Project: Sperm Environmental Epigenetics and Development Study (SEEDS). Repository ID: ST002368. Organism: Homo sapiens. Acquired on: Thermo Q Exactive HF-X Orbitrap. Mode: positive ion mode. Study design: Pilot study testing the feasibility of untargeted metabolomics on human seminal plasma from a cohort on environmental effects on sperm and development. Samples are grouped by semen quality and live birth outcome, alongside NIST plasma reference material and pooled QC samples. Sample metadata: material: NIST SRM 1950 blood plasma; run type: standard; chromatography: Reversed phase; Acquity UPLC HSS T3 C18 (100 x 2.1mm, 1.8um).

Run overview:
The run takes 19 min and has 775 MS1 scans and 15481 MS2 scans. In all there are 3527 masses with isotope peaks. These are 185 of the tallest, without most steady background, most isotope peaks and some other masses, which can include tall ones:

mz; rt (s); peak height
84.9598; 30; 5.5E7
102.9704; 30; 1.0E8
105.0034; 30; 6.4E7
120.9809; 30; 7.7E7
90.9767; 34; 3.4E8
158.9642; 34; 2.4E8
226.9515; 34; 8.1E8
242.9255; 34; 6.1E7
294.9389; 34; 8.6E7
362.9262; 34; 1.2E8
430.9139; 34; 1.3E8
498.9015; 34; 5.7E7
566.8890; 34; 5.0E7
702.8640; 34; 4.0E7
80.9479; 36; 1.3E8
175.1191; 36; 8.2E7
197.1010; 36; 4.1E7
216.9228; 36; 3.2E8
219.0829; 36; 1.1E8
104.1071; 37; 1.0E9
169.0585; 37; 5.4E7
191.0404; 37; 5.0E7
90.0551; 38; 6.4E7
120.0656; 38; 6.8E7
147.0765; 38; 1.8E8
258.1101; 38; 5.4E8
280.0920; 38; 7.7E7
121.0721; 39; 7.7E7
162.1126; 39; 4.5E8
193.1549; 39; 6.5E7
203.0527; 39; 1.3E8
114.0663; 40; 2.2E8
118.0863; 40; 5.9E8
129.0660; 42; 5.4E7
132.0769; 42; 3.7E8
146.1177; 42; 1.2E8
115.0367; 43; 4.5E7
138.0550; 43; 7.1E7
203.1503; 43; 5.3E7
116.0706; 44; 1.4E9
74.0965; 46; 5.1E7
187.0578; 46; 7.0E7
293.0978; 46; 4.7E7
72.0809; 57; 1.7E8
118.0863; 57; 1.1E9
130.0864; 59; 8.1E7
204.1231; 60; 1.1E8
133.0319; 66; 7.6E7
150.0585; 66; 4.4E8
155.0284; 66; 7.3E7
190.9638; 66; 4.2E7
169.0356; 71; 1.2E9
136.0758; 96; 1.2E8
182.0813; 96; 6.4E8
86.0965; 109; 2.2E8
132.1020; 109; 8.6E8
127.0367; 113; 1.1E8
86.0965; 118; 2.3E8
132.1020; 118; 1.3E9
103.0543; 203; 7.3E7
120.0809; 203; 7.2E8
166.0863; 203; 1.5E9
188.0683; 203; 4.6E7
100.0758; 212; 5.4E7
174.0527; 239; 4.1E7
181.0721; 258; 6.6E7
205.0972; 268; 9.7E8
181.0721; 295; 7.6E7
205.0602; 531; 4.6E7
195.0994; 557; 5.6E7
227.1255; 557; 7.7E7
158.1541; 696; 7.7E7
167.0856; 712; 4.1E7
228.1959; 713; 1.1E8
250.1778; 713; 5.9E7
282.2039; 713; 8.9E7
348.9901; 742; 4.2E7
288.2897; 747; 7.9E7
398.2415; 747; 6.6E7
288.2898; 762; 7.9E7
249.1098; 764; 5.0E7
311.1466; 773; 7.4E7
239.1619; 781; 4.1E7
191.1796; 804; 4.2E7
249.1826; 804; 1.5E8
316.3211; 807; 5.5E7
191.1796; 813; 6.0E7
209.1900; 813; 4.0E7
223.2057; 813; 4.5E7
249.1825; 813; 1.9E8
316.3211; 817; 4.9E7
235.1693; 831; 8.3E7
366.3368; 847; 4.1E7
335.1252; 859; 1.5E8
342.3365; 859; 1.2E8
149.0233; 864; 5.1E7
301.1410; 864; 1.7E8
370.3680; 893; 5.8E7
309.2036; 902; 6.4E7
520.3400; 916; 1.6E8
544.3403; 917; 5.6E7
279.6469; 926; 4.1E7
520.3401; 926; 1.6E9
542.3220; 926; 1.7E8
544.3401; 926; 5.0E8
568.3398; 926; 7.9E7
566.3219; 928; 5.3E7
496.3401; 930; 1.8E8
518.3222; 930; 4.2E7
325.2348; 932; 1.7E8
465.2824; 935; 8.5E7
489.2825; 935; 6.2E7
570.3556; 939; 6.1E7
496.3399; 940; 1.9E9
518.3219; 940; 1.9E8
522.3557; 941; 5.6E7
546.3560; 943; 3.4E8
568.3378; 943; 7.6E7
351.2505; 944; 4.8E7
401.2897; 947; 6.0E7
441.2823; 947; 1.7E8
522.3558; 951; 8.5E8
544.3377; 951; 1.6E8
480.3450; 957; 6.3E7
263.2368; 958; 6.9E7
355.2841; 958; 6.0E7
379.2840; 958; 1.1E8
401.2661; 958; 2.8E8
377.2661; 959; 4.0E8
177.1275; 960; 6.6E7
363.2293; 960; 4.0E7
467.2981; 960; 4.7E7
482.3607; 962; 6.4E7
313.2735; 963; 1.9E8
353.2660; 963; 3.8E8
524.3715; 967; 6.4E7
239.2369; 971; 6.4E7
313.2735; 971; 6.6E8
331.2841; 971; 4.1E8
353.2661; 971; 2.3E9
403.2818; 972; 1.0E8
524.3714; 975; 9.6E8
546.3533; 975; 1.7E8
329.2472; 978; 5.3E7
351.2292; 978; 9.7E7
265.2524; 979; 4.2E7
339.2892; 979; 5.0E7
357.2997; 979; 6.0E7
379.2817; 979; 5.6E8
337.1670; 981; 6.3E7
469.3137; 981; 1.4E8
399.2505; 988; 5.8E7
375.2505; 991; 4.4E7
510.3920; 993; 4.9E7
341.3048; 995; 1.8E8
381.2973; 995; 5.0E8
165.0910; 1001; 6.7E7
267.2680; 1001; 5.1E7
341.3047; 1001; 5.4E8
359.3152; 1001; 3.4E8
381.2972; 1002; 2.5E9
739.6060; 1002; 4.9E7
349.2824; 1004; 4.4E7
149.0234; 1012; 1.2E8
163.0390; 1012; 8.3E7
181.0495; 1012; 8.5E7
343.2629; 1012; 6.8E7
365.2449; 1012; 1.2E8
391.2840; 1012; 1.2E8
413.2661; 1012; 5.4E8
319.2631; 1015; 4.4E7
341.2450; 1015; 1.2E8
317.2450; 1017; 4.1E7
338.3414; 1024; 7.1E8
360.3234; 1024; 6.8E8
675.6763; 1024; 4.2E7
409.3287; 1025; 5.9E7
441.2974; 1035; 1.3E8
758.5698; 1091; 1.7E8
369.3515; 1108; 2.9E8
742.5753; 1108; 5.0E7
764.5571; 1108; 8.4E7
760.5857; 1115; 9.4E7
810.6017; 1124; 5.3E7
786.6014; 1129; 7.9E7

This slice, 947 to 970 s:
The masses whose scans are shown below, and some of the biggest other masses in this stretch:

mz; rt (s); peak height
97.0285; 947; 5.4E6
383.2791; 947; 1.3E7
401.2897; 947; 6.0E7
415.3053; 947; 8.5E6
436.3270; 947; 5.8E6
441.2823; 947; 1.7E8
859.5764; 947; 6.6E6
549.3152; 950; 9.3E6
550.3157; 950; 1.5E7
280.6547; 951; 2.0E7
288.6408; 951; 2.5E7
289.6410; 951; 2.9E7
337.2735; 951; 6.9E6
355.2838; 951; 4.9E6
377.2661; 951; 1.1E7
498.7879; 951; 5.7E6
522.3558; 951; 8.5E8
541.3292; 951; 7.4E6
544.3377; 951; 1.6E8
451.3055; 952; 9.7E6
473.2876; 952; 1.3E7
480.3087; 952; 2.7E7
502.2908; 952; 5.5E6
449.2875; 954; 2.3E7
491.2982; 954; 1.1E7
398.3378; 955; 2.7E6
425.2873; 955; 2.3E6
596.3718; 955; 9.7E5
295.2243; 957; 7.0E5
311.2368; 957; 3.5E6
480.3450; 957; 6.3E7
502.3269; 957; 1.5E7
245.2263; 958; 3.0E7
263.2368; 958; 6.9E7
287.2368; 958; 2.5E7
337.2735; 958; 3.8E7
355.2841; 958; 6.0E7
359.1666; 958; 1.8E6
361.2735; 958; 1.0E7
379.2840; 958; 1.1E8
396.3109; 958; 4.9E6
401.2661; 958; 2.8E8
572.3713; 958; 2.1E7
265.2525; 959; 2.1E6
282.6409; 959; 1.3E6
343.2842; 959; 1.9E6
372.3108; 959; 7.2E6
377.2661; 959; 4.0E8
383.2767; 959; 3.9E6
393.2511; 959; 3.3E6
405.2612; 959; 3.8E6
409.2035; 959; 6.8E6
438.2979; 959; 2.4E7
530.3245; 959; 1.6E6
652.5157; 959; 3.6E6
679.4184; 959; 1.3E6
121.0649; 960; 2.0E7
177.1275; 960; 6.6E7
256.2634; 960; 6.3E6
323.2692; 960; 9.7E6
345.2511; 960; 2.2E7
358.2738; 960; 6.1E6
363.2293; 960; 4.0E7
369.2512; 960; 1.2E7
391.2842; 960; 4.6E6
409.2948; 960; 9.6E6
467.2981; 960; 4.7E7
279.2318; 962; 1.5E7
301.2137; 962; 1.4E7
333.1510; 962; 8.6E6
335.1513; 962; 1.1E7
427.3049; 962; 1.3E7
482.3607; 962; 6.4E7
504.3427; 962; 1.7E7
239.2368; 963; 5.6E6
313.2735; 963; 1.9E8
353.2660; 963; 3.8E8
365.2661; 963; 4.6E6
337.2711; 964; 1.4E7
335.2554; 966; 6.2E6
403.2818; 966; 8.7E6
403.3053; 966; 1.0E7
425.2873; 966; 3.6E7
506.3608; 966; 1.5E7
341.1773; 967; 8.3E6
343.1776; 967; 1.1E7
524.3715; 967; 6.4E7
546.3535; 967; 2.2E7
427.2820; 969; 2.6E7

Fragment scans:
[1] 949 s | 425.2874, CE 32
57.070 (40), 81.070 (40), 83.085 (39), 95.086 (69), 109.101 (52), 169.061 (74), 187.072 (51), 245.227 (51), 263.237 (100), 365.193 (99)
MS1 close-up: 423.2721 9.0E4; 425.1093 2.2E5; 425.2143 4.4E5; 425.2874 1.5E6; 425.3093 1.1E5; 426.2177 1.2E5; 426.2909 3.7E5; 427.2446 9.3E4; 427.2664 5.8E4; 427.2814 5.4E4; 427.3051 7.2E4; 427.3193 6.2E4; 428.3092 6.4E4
Low-mass fragments fit 169.061 C7H9N2O3+, 109.101 C8H13+, 95.086 C7H11+, 83.085 C6H11+, 81.070 C6H9+, 57.070 C4H9+.

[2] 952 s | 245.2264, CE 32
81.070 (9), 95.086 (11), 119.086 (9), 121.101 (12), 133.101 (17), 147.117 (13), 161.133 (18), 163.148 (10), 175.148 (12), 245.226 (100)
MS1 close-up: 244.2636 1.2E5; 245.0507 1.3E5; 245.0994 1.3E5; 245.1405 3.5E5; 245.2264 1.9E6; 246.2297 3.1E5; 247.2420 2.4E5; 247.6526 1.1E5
Ion formula C18H29+; adduct and structure open. May be an in-source fragment.
Peaks:
  81.070 C6H9+
  95.086 C7H11+
  119.086 C9H11+
  121.101 C9H13+
  133.101 C10H13+
  147.117 C11H15+ loss of C7H14
  161.133 C12H17+ loss of C6H12
  163.148 C12H19+ loss of C6H10
  175.148 C13H19+ loss of C5H10
  245.226 C18H29+ precursor

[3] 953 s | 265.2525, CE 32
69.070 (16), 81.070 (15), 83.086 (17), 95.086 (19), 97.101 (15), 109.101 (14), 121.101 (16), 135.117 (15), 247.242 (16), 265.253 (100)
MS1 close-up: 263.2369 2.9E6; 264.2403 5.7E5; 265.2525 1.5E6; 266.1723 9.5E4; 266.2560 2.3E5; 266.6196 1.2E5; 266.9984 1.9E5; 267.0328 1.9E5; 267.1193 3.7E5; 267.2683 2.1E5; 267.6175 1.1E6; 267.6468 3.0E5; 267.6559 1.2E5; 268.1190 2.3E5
Ion formula C18H33O+; adduct and structure open.
Peaks:
  69.070 C5H9+
  81.070 C6H9+
  83.086 C6H11+
  95.086 C7H11+
  97.101 C7H13+
  109.101 C8H13+
  121.101 C9H13+
  135.117 C10H15+
  247.242 C18H31+ loss of H2O
  265.253 C18H33O+ precursor

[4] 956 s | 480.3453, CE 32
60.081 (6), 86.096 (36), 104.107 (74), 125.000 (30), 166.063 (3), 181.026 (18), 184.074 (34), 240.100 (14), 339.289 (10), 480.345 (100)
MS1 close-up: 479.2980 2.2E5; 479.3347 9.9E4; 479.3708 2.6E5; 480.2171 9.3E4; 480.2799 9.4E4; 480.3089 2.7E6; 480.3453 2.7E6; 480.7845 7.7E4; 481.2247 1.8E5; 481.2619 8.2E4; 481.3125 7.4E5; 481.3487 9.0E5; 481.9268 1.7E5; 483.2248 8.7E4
Ion formula C24H51NO6P+; adduct and structure open.
Peaks:
  60.081 C3H10N+
  86.096 C5H12N+
  104.107 C5H14NO+
  125.000 C2H6O4P+
  166.063 C5H13NO3P+
  181.026 C5H10O5P+
  184.074 C5H15NO4P+
  240.100 C8H19NO5P+
  339.289 C21H39O3+
  480.345 C24H51NO6P+ precursor

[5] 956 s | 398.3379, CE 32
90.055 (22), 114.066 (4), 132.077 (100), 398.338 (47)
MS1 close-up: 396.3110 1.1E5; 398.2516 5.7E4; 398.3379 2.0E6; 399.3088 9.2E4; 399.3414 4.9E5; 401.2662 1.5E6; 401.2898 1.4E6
C22H44N3O3+; most likely C22H43N3O3 as [M+H]+. No structure assigned.
Chance of each structure for C22H43N3O3 [M+H]+:
  2-[methyl-(N-octadecanoylcarbamimidoyl)amino]acetic acid, CCCCCCCCCCCCCCCCCC(=O)NC(=N)N(C)CC(=O)O (0.10)
  something else (0.90)
Peaks:
  90.055 C3H8NO2+
  132.077 C4H10N3O2+
  398.338 C22H44N3O3+ precursor

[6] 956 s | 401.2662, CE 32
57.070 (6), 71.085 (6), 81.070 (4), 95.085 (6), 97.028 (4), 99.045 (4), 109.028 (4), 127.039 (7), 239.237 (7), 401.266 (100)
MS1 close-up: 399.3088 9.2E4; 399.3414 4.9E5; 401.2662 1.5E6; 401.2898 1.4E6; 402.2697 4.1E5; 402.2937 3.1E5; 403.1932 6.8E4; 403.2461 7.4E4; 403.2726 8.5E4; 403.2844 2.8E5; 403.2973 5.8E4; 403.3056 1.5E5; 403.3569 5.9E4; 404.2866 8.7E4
Ion C23H38NaO4+; neutral C23H38O4, RDBE 5; structure open.
Peaks:
  57.070 C4H9+
  71.085 C5H11+
  81.070 C6H9+
  95.085 C7H11+
  97.028 C5H5O2+
  99.045 C5H7O2+
  109.028 C6H5O2+
  127.039 C6H7O3+
  239.237 C16H31O+
  401.266 C23H38NaO4+ precursor

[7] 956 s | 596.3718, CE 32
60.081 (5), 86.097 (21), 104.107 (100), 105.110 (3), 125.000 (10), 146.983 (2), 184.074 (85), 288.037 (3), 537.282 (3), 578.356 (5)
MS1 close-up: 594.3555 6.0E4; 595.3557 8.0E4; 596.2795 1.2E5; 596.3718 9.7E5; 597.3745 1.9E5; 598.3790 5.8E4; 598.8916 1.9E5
A weak lead: LPC 24:6, C32H54NO7P, [M+H]+.
Peaks:
  60.081 C3H10N+
  86.097 C5H12N+
  104.107 C5H14NO+
  125.000 C2H6O4P+
  184.074 C5H15NO4P+

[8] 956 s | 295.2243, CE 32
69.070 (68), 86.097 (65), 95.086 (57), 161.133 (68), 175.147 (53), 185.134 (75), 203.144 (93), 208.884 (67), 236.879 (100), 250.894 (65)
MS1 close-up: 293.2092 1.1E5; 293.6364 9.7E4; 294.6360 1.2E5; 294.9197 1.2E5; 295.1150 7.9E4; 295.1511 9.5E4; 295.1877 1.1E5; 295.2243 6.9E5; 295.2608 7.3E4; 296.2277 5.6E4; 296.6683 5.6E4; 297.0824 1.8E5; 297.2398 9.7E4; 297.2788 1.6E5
Low-mass fragments fit 95.086 C7H11+, 86.097 C5H12N+, 69.070 C5H9+.

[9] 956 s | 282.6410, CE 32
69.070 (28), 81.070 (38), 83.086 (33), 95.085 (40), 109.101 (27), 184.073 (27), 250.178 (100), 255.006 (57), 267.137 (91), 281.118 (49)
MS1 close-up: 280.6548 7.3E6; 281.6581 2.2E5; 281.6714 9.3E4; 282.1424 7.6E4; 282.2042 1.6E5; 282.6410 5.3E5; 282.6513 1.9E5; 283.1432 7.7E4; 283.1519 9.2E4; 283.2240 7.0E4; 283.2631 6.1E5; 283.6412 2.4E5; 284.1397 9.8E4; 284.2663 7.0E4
Low-mass fragments fit 81.070 C6H9+, 69.070 C5H9+. The spectrum may be mixed.

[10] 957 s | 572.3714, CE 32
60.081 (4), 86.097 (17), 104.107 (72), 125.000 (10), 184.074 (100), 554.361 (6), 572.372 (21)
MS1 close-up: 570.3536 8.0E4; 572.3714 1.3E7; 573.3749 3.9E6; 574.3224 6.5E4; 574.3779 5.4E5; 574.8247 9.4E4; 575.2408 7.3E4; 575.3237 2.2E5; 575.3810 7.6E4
[M+H]+ of LPC 22:4, C30H54NO7P (rule-based lipid annotation).
Peaks:
  60.081 C3H10N+
  86.097 C5H12N+
  104.107 C5H14NO+
  125.000 C2H6O4P+
  184.074 C5H15NO4P+
  554.361 C30H53NO6P+ loss of H2O
  572.372 C30H55NO7P+ precursor

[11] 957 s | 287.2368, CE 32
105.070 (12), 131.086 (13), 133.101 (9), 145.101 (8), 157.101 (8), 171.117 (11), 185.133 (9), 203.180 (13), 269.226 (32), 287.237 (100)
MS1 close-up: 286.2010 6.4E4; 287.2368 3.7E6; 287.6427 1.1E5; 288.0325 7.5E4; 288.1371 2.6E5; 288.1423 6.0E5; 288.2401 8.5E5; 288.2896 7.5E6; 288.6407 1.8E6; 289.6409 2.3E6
Ion formula C20H31O+; adduct and structure open.
Peaks:
  105.070 C8H9+
  131.086 C10H11+
  133.101 C10H13+
  145.101 C11H13+
  157.101 C12H13+
  171.117 C13H15+
  185.133 C14H17+
  203.180 C15H23+ loss of C5H8O
  269.226 C20H29+ loss of H2O
  287.237 C20H31O+ precursor

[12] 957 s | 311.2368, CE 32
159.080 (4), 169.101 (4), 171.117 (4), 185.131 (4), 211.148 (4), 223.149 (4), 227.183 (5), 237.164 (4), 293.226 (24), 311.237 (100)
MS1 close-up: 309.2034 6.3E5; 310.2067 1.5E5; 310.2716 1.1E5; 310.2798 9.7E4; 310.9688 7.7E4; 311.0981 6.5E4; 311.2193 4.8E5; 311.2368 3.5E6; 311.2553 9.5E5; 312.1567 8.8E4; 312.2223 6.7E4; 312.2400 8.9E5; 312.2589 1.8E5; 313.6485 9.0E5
Ion formula C22H31O+; adduct and structure open.
Peaks:
  159.080 C11H11O+
  169.101 C13H13+
  171.117 C13H15+
  211.148 C16H19+
  223.149 C17H19+ loss of C5H12O
  237.164 C18H21+ loss of C4H10O
  293.226 C22H29+ loss of H2O
  311.237 C22H31O+ precursor

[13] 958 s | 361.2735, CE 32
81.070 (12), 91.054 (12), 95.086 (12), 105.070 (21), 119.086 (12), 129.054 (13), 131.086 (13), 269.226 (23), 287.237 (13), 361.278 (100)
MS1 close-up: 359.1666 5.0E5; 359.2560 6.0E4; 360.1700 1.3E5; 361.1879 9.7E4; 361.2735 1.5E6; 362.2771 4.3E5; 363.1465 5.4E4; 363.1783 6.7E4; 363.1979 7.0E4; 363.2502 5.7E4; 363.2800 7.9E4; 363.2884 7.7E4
Tentative: *OCC1CO1 with * = one 20:4 acyl chain (C23H36O3, [M+H]+).
Peaks:
  81.070 C6H9+
  91.054 C7H7+
  95.086 C7H11+
  105.070 C8H9+
  119.086 C9H11+
  129.054 C6H9O3+
  131.086 C10H11+
  269.226 C20H29+ loss of C3H8O3
  361.278 C23H37O3+ precursor

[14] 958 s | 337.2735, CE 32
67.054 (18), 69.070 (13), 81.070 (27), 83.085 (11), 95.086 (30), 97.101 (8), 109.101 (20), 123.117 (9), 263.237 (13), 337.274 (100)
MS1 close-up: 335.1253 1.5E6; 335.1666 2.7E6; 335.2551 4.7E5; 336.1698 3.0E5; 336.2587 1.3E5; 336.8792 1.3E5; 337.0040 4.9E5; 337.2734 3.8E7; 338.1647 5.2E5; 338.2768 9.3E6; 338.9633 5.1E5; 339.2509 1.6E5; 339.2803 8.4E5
Ion formula C21H37O3+; adduct and structure open.
Peaks:
  67.054 C5H7+
  69.070 C5H9+
  81.070 C6H9+
  83.085 C6H11+
  95.086 C7H11+
  97.101 C7H13+
  109.101 C8H13+
  123.117 C9H15+
  263.237 C18H31O+ loss of C3H6O2
  337.274 C21H37O3+ precursor

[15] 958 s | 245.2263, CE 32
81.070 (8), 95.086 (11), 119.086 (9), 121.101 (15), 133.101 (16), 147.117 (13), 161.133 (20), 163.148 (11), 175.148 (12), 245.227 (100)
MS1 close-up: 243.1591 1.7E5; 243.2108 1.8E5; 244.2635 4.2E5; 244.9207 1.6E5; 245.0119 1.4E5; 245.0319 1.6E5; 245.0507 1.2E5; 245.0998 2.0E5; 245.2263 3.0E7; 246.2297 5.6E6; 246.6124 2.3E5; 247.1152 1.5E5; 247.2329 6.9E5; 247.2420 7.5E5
Ion formula C18H29+; adduct and structure open. May be an in-source fragment.
Peaks:
  81.070 C6H9+
  95.086 C7H11+
  119.086 C9H11+
  121.101 C9H13+
  133.101 C10H13+
  147.117 C11H15+ loss of C7H14
  161.133 C12H17+ loss of C6H12
  163.148 C12H19+ loss of C6H10
  175.148 C13H19+ loss of C5H10
  245.227 C18H29+ precursor

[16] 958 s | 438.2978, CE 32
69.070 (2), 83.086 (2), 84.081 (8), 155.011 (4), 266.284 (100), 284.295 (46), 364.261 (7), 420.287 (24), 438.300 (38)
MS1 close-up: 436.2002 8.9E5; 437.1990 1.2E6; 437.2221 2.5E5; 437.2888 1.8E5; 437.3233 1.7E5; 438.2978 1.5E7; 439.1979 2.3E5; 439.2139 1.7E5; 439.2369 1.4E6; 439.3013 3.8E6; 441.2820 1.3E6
C21H44NO6P, seen as [M+H]+: LPE O-16:1.
Peaks:
  83.086 C6H11+
  84.081 C5H10N+
  155.011 C3H8O5P+
  266.284 C18H36N+
  284.295 C18H38NO+
  364.261 C18H39NO4P+ loss of C3H6O2
  420.287 C21H43NO5P+ loss of H2O
  438.300 C21H45NO6P+ precursor

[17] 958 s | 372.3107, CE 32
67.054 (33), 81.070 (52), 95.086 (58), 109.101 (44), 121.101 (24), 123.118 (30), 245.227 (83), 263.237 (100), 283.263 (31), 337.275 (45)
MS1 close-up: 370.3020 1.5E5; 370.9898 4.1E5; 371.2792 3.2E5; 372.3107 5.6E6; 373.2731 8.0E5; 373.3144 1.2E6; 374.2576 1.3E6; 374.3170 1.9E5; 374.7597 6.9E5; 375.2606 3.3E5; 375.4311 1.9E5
C21H38O4, [M+NH4]+: MG 18:2 or an isomer (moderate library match). Double-bond position and branching are not determined.
Peaks:
  81.070 C6H9+
  95.086 C7H11+
  109.101 C8H13+
  121.101 C9H13+
  123.118 C9H15+
  245.227 C18H29+
  263.237 C18H31O+
  337.275 C21H37O3+ loss of H2O + NH3

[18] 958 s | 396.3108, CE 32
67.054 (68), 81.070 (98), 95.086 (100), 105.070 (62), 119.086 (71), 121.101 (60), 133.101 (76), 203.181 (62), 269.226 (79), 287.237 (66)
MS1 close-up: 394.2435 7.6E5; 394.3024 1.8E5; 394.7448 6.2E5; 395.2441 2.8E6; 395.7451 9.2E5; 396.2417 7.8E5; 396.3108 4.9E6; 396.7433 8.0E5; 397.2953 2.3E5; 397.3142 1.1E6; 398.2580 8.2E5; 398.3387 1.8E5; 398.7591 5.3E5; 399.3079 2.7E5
Appears at about the same time as scan 6, and the two masses fit one molecule, C23H38O4, as [M+Na]+ there and [M+NH4]+ here. So this ion is probably C23H42NO4+.
Peaks:
  67.054 C5H7+
  81.070 C6H9+
  95.086 C7H11+
  105.070 C8H9+
  119.086 C9H11+
  121.101 C9H13+
  133.101 C10H13+
  269.226 C20H29+
  287.237 C20H31O+

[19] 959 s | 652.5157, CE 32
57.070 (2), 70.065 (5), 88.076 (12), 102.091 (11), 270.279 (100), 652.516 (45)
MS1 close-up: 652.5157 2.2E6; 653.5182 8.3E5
Ion C38H70NO7+; neutral C38H69NO7, RDBE 5; structure open.
Peaks:
  70.065 C4H8N+
  88.076 C4H10NO+
  102.091 C5H12NO+
  270.279 C17H36NO+
  652.516 C38H70NO7+ precursor

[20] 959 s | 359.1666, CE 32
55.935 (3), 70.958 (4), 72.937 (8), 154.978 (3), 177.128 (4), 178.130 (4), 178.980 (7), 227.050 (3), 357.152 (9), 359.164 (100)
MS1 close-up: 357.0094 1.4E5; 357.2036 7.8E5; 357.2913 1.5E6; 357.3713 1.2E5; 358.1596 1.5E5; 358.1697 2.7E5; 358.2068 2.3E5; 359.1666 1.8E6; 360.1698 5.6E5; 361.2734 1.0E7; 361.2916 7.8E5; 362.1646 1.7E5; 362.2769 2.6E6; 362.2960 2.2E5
Likely iron adduct ion: FeC17H34NOCl+.

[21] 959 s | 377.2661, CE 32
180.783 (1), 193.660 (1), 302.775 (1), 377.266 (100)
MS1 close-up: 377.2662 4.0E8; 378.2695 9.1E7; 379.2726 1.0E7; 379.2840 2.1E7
Appears at about the same time as scan 17, and the two masses fit one molecule, C21H38O4, as [M+NH4]+ there and [M+Na]+ here. So this ion is probably C21H38NaO4+.

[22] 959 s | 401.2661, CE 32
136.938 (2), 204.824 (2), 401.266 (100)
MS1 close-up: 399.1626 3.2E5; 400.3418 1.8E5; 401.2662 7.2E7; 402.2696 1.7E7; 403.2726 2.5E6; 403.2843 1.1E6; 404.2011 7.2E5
Ion formula C23H38NaO4+; adduct and structure open. This ion alone may not settle the call.

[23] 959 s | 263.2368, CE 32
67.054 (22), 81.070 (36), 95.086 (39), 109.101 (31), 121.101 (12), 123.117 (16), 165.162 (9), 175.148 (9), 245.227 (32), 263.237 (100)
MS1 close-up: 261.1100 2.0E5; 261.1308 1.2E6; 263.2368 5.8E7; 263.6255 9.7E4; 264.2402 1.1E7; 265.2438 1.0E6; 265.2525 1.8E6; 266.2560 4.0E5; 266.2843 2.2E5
Elutes with scan 14, which has this ion among its fragments, so it may be a piece broken off in the ion source. Going by this scan only: Ion formula C18H31O+; adduct and structure open.
Peaks:
  67.054 C5H7+
  81.070 C6H9+
  95.086 C7H11+
  109.101 C8H13+
  121.101 C9H13+
  123.117 C9H15+
  175.148 C13H19+ loss of C5H12O
  245.227 C18H29+ loss of H2O
  263.237 C18H31O+ precursor

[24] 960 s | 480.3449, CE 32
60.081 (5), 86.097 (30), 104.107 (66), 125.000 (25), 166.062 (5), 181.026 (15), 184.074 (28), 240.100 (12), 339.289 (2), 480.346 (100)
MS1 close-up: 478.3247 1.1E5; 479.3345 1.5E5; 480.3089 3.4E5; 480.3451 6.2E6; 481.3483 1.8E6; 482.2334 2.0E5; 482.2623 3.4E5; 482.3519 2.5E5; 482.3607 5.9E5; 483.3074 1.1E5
Ion formula C24H51NO6P+; adduct and structure open. Likely class: Glycerophospholipids.
Peaks:
  60.081 C3H10N+
  86.097 C5H12N+
  104.107 C5H14NO+
  125.000 C2H6O4P+
  166.062 C5H13NO3P+
  181.026 C5H10O5P+
  184.074 C5H15NO4P+
  240.100 C8H19NO5P+
  480.346 C24H51NO6P+ precursor

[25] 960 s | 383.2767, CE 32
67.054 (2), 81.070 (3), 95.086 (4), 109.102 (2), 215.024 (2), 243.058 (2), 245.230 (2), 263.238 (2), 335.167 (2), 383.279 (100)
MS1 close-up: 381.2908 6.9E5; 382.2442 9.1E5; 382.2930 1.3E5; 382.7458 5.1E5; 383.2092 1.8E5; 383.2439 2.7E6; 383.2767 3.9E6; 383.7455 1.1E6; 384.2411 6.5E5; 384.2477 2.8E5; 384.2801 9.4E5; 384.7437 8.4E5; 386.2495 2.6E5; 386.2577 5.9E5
Ion formula probably C20H40NaO5+. The call may need more than this one scan. The spectrum may be mixed.
Peaks:
  67.054 C5H7+
  81.070 C6H9+
  95.086 C7H11+
  109.102 C8H13+
  263.238 C18H31O+
  383.279 C20H40NaO5+ precursor

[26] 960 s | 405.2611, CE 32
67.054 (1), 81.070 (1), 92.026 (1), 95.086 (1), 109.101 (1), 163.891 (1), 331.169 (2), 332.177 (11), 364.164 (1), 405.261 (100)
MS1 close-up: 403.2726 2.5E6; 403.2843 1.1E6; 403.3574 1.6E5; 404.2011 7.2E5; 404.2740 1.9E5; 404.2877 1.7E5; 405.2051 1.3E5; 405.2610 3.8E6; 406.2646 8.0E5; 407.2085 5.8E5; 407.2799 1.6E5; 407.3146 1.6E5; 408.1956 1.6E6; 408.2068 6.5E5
Ion formula C22H38NaO5+; adduct and structure open. This ion alone may not settle the call.

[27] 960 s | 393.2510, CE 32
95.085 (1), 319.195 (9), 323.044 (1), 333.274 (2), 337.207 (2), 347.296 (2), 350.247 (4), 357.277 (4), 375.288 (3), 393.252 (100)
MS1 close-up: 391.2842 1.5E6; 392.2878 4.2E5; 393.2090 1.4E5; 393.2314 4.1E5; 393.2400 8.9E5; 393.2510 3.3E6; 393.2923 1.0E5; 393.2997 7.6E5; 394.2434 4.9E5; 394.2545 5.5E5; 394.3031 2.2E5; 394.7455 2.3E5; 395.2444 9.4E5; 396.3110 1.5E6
Ion formula probably C23H34N2NaO2+. This ion alone may not settle the call.

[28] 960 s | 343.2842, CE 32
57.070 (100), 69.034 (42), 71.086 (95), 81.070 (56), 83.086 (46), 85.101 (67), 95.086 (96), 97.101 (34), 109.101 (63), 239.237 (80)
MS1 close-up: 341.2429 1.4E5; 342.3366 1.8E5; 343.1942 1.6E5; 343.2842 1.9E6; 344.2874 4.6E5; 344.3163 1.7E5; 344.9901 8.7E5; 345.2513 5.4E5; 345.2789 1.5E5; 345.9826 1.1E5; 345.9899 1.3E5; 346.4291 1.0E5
Level 3: related to MG 16:0, with +C (+12.0000 Da). (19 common, 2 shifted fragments) That gives C20H38O4 ([M+H]+). The link is tentative.
Peaks:
  57.070 C4H9+
  69.034 C4H5O+
  71.086 C5H11+
  81.070 C6H9+
  83.086 C6H11+
  85.101 C6H13+
  95.086 C7H11+
  97.101 C7H13+
  109.101 C8H13+
  239.237 C16H31O+

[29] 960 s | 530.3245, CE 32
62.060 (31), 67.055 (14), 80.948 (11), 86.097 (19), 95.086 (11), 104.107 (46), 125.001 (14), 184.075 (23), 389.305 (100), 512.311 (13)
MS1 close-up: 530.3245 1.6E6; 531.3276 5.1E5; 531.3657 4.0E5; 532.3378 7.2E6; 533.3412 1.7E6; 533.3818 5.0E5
Ion formula C27H49NO7P+; adduct and structure open.
Peaks:
  62.060 C2H8NO+
  67.055 C5H7+
  86.097 C5H12N+
  95.086 C7H11+
  104.107 C5H14NO+
  184.075 C12H10NO+
  389.305 C25H41O3+

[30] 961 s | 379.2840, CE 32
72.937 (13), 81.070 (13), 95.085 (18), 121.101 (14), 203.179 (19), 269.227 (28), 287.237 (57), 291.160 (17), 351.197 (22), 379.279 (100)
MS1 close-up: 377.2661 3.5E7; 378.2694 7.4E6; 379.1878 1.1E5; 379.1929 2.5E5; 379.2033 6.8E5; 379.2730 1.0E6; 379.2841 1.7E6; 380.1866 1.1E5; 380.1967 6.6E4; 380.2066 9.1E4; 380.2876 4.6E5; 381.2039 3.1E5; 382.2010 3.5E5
Elutes with scan 6, and the two masses fit one molecule, C23H38O4, as [M+Na]+ there and [M+H]+ here. Going by this scan only: Low-mass fragments fit 121.101 C9H13+, 95.085 C7H11+, 81.070 C6H9+. The spectrum may be mixed.

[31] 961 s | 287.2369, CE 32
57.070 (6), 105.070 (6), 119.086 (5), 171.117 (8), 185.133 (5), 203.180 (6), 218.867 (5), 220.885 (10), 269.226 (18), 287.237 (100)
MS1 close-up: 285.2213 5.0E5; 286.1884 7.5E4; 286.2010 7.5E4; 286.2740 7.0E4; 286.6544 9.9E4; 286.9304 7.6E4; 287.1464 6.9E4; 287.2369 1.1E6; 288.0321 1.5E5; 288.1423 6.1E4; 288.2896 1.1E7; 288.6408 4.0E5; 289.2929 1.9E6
A weak lead: FA 20:4, C20H32O2, [M+H-H2O]+.
Peaks:
  57.070 C4H9+
  105.070 C8H9+
  119.086 C9H11+
  171.117 C13H15+
  185.133 C14H17+
  203.180 C15H23+ loss of C5H8O
  269.226 C20H29+ loss of H2O
  287.237 C20H31O+ precursor

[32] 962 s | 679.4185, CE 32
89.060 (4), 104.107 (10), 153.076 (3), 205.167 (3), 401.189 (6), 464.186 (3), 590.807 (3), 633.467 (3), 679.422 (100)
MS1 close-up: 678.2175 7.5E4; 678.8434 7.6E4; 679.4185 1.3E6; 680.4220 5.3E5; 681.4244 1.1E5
Ion formula probably C39H60NaO8+. This scan alone may not settle the call.

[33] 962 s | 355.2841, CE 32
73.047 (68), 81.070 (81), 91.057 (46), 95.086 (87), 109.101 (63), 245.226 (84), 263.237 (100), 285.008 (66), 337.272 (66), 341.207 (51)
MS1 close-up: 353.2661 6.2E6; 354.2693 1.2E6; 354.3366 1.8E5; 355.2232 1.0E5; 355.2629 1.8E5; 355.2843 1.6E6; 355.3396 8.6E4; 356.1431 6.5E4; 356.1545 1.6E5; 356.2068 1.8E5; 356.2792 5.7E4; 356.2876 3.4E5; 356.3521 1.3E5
Comes out with scan 17, and the two masses fit one molecule, C21H38O4, as [M+NH4]+ there and [M+H]+ here. C21H38O4, [M+H]+: MG 18:2 or an isomer (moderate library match).
Peaks:
  81.070 C6H9+
  95.086 C7H11+
  109.101 C8H13+
  245.226 C18H29+
  263.237 C18H31O+ loss of C3H8O3

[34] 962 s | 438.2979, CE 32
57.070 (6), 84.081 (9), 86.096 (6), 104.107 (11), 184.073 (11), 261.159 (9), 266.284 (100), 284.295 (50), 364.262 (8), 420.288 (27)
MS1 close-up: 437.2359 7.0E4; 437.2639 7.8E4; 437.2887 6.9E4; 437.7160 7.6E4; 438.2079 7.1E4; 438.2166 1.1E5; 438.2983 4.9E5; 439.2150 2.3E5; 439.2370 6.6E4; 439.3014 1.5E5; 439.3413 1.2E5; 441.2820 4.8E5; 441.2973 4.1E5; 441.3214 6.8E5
Tentative: LPE O-16:1 (C21H44NO6P, [M+H]+).
Peaks:
  84.081 C5H10N+
  266.284 C18H36N+
  284.295 C18H38NO+
  364.262 C18H39NO4P+ loss of C3H6O2
  420.288 C21H43NO5P+ loss of H2O

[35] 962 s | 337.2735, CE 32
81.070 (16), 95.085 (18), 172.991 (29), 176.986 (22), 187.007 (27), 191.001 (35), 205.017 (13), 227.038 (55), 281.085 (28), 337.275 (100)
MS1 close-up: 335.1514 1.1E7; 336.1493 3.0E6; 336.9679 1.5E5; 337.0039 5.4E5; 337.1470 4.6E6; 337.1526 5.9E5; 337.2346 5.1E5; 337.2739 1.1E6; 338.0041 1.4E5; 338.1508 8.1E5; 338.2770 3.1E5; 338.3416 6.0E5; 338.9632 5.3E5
Elutes with scan 17, and the two masses fit one molecule, C21H38O4, as [M+NH4]+ there and [M+H-H2O]+ here. That would make the ion C21H37O3+.

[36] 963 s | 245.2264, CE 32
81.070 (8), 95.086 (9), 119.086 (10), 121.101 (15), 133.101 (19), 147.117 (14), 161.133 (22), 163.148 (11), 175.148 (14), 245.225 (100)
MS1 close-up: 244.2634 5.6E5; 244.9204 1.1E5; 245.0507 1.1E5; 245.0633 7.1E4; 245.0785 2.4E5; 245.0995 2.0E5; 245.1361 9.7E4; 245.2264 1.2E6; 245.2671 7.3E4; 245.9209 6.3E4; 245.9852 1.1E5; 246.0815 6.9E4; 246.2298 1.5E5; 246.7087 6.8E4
Tentative formulas, best first: C18H29+, score 0.88. If C18H29+: peaks explained: 175.148 C13H19+, 163.148 C12H19+, 161.133 C12H17+, 147.117 C11H15+, 133.101 C10H13+, 121.101 C9H13+, 119.086 C9H11+, 95.086 C7H11+, 81.070 C6H9+.

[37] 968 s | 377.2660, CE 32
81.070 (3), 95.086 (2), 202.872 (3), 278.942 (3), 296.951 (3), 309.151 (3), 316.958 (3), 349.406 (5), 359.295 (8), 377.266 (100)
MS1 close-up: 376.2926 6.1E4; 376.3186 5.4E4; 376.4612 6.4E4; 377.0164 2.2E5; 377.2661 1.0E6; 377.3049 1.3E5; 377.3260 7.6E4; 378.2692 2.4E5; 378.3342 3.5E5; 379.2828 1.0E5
Appears at about the same time as scan 17, and the two masses fit one molecule, C21H38O4, as [M+NH4]+ there and [M+Na]+ here. That would make the ion C21H38NaO4+.

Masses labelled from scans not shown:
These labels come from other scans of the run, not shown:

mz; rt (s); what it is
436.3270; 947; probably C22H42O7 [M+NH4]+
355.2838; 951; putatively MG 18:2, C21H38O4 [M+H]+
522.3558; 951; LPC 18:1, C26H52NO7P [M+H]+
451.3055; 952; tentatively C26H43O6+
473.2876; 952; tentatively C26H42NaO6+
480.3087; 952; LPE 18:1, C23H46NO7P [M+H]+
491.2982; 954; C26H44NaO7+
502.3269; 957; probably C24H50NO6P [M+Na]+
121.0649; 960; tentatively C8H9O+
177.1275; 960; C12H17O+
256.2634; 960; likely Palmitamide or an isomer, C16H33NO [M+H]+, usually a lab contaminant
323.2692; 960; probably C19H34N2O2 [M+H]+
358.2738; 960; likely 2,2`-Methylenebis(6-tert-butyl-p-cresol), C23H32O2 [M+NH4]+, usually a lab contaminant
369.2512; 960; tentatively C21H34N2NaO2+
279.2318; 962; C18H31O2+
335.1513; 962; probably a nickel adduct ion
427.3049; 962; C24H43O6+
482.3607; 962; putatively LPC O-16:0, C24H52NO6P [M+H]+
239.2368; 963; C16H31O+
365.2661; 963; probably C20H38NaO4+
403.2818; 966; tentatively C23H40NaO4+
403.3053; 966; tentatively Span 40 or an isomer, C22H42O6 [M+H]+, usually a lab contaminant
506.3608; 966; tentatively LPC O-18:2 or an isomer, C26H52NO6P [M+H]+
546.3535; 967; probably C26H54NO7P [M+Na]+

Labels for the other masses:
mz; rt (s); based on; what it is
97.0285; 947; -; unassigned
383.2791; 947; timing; probably [M+H-2H2O]+ of the molecule that gives 436.3270 (C22H42O7)
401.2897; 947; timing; probably [M+H-H2O]+ of the molecule that gives 436.3270 (C22H42O7)
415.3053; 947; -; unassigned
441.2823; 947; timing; probably [M+Na]+ of the molecule that gives 436.3270 (C22H42O7)
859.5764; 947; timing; probably [2M+Na]+ of the molecule that gives 436.3270 (C22H42O7)
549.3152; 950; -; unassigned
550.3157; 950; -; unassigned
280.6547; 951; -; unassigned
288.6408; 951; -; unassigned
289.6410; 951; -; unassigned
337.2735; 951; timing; probably [M+H-H2O]+ of the molecule that gives 355.2838 (putatively MG 18:2)
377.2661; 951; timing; probably [M+Na]+ of the molecule that gives 355.2838 (putatively MG 18:2)
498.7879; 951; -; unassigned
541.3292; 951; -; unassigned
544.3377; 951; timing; probably [M+Na]+ of the molecule that gives 522.3558 (LPC 18:1)
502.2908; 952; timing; probably [M+Na]+ of the molecule that gives 480.3087 (LPE 18:1)
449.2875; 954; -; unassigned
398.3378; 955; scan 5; probably C22H43N3O3 [M+H]+
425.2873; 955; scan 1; unassigned
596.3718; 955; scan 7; tentatively LPC 24:6, C32H54NO7P [M+H]+
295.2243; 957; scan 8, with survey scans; probably an isotope peak of 293.2261
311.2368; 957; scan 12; C22H31O+
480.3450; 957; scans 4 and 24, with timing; probably [M+H]+ of the molecule that gives 502.3269 (C24H50NO6P)
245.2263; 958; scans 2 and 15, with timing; C18H29+, probably an in-source fragment of the molecule that gives 355.2841 (tentatively MG 18:2 or an isomer)
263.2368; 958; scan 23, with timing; C18H31O+, probably an in-source fragment of the molecule that gives 355.2841 (tentatively MG 18:2 or an isomer)
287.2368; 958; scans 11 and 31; tentatively FA 20:4, C20H32O2 [M+H-H2O]+
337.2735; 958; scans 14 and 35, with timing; probably [M+H-H2O]+ of the molecule that gives 355.2841 (tentatively MG 18:2 or an isomer)
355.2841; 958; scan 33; tentatively MG 18:2 or an isomer, C21H38O4 [M+H]+
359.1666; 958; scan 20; probably an iron adduct ion
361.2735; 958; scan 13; probably C23H36O3 [M+H]+, usually a lab contaminant
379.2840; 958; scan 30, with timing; probably [M+H]+ of the molecule that gives 401.2661 (C23H38O4)
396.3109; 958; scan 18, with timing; probably [M+NH4]+ of the molecule that gives 401.2661 (C23H38O4)
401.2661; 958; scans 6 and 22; C23H38NaO4+, which with 379.2840 and 396.3109 fits [M+Na]+ of C23H38O4
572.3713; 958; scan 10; LPC 22:4, C30H54NO7P [M+H]+
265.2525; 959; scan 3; C18H33O+
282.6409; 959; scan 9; unassigned
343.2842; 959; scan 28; probably C20H38O4 [M+H]+
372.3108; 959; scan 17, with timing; probably [M+NH4]+ of the molecule that gives 355.2841 (tentatively MG 18:2 or an isomer)
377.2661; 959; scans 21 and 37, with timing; probably [M+Na]+ of the molecule that gives 355.2841 (tentatively MG 18:2 or an isomer)
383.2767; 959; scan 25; tentatively C20H40NaO5+ (the spectrum may be mixed)
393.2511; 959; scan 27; tentatively C23H34N2NaO2+
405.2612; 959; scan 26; probably C22H38NaO5+
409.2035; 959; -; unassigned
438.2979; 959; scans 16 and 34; putatively LPE O-16:1, C21H44NO6P [M+H]+
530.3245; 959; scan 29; C27H49NO7P+
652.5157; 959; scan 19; C38H70NO7+
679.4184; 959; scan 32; tentatively C39H60NaO8+
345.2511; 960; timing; probably [M+Na]+ of the molecule that gives 323.2692 (C19H34N2O2)
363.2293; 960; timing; probably [M+Na]+ of the molecule that gives 358.2738 (likely 2,2`-Methylenebis(6-tert-butyl-p-cresol)), usually a lab contaminant
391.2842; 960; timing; probably [M+H-2H2O]+ of the molecule that gives 427.3049 (C24H42O6)
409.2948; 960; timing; probably [M+H-H2O]+ of the molecule that gives 427.3049 (C24H42O6)
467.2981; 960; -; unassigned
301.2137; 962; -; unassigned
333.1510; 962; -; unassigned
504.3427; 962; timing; probably [M+Na]+ of the molecule that gives 482.3607 (putatively LPC O-16:0)
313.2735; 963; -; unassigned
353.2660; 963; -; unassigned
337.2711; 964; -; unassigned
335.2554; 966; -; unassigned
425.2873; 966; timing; probably [M+Na]+ of the molecule that gives 403.3053 (tentatively Span 40 or an isomer), usually a lab contaminant
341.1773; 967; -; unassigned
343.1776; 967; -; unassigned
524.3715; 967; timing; probably [M+H]+ of the molecule that gives 546.3535 (C26H54NO7P)
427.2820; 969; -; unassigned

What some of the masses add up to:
- At 947 s, 5 masses probably come from one molecule, C22H42O7: 436.3270 [M+NH4]+, 441.2823 [M+Na]+, 401.2897 [M+H-H2O]+, 383.2791 [M+H-2H2O]+ and 859.5764 [2M+Na]+.
- At 951 s, 2 masses probably come from one molecule, LPC 18:1 (C26H52NO7P): 522.3558 [M+H]+ and 544.3377 [M+Na]+.
- At 951 s, 3 masses probably come from one molecule, putatively MG 18:2 (C21H38O4): 355.2838 [M+H]+, 377.2661 [M+Na]+ and 337.2735 [M+H-H2O]+.
- At 952 s, 2 masses probably come from one molecule, LPE 18:1 (C23H46NO7P): 480.3087 [M+H]+ and 502.2908 [M+Na]+.
- At 957 s, 2 masses probably come from one molecule, C24H50NO6P: 502.3269 [M+Na]+ and 480.3450 [M+H]+.
- At 958 s, 6 masses probably come from one molecule, tentatively MG 18:2 or an isomer (C21H38O4): 355.2841 [M+H]+, 377.2661 [M+Na]+, 372.3108 [M+NH4]+, 337.2735 [M+H-H2O]+, 245.2263 fragment and 263.2368 fragment.
- At 958 s, 3 masses probably come from one molecule, C23H38O4: 401.2661 [M+Na]+, 379.2840 [M+H]+ and 396.3109 [M+NH4]+.
- At 960 s, 2 masses probably come from one molecule, likely 2,2`-Methylenebis(6-tert-butyl-p-cresol) (C23H32O2), usually a lab contaminant: 358.2738 [M+NH4]+ and 363.2293 [M+Na]+.
- At 960 s, 2 masses probably come from one molecule, C19H34N2O2: 323.2692 [M+H]+ and 345.2511 [M+Na]+.
- At 962 s, 2 masses probably come from one molecule, putatively LPC O-16:0 (C24H52NO6P): 482.3607 [M+H]+ and 504.3427 [M+Na]+.
- At 962 s, 3 masses probably come from one molecule, C24H42O6: 427.3049 [M+H]+, 409.2948 [M+H-H2O]+ and 391.2842 [M+H-2H2O]+.
- At 966 s, 2 masses probably come from one molecule, tentatively Span 40 or an isomer (C22H42O6), usually a lab contaminant: 403.3053 [M+H]+ and 425.2873 [M+Na]+.
- At 967 s, 2 masses probably come from one molecule, C26H54NO7P: 546.3535 [M+Na]+ and 524.3715 [M+H]+.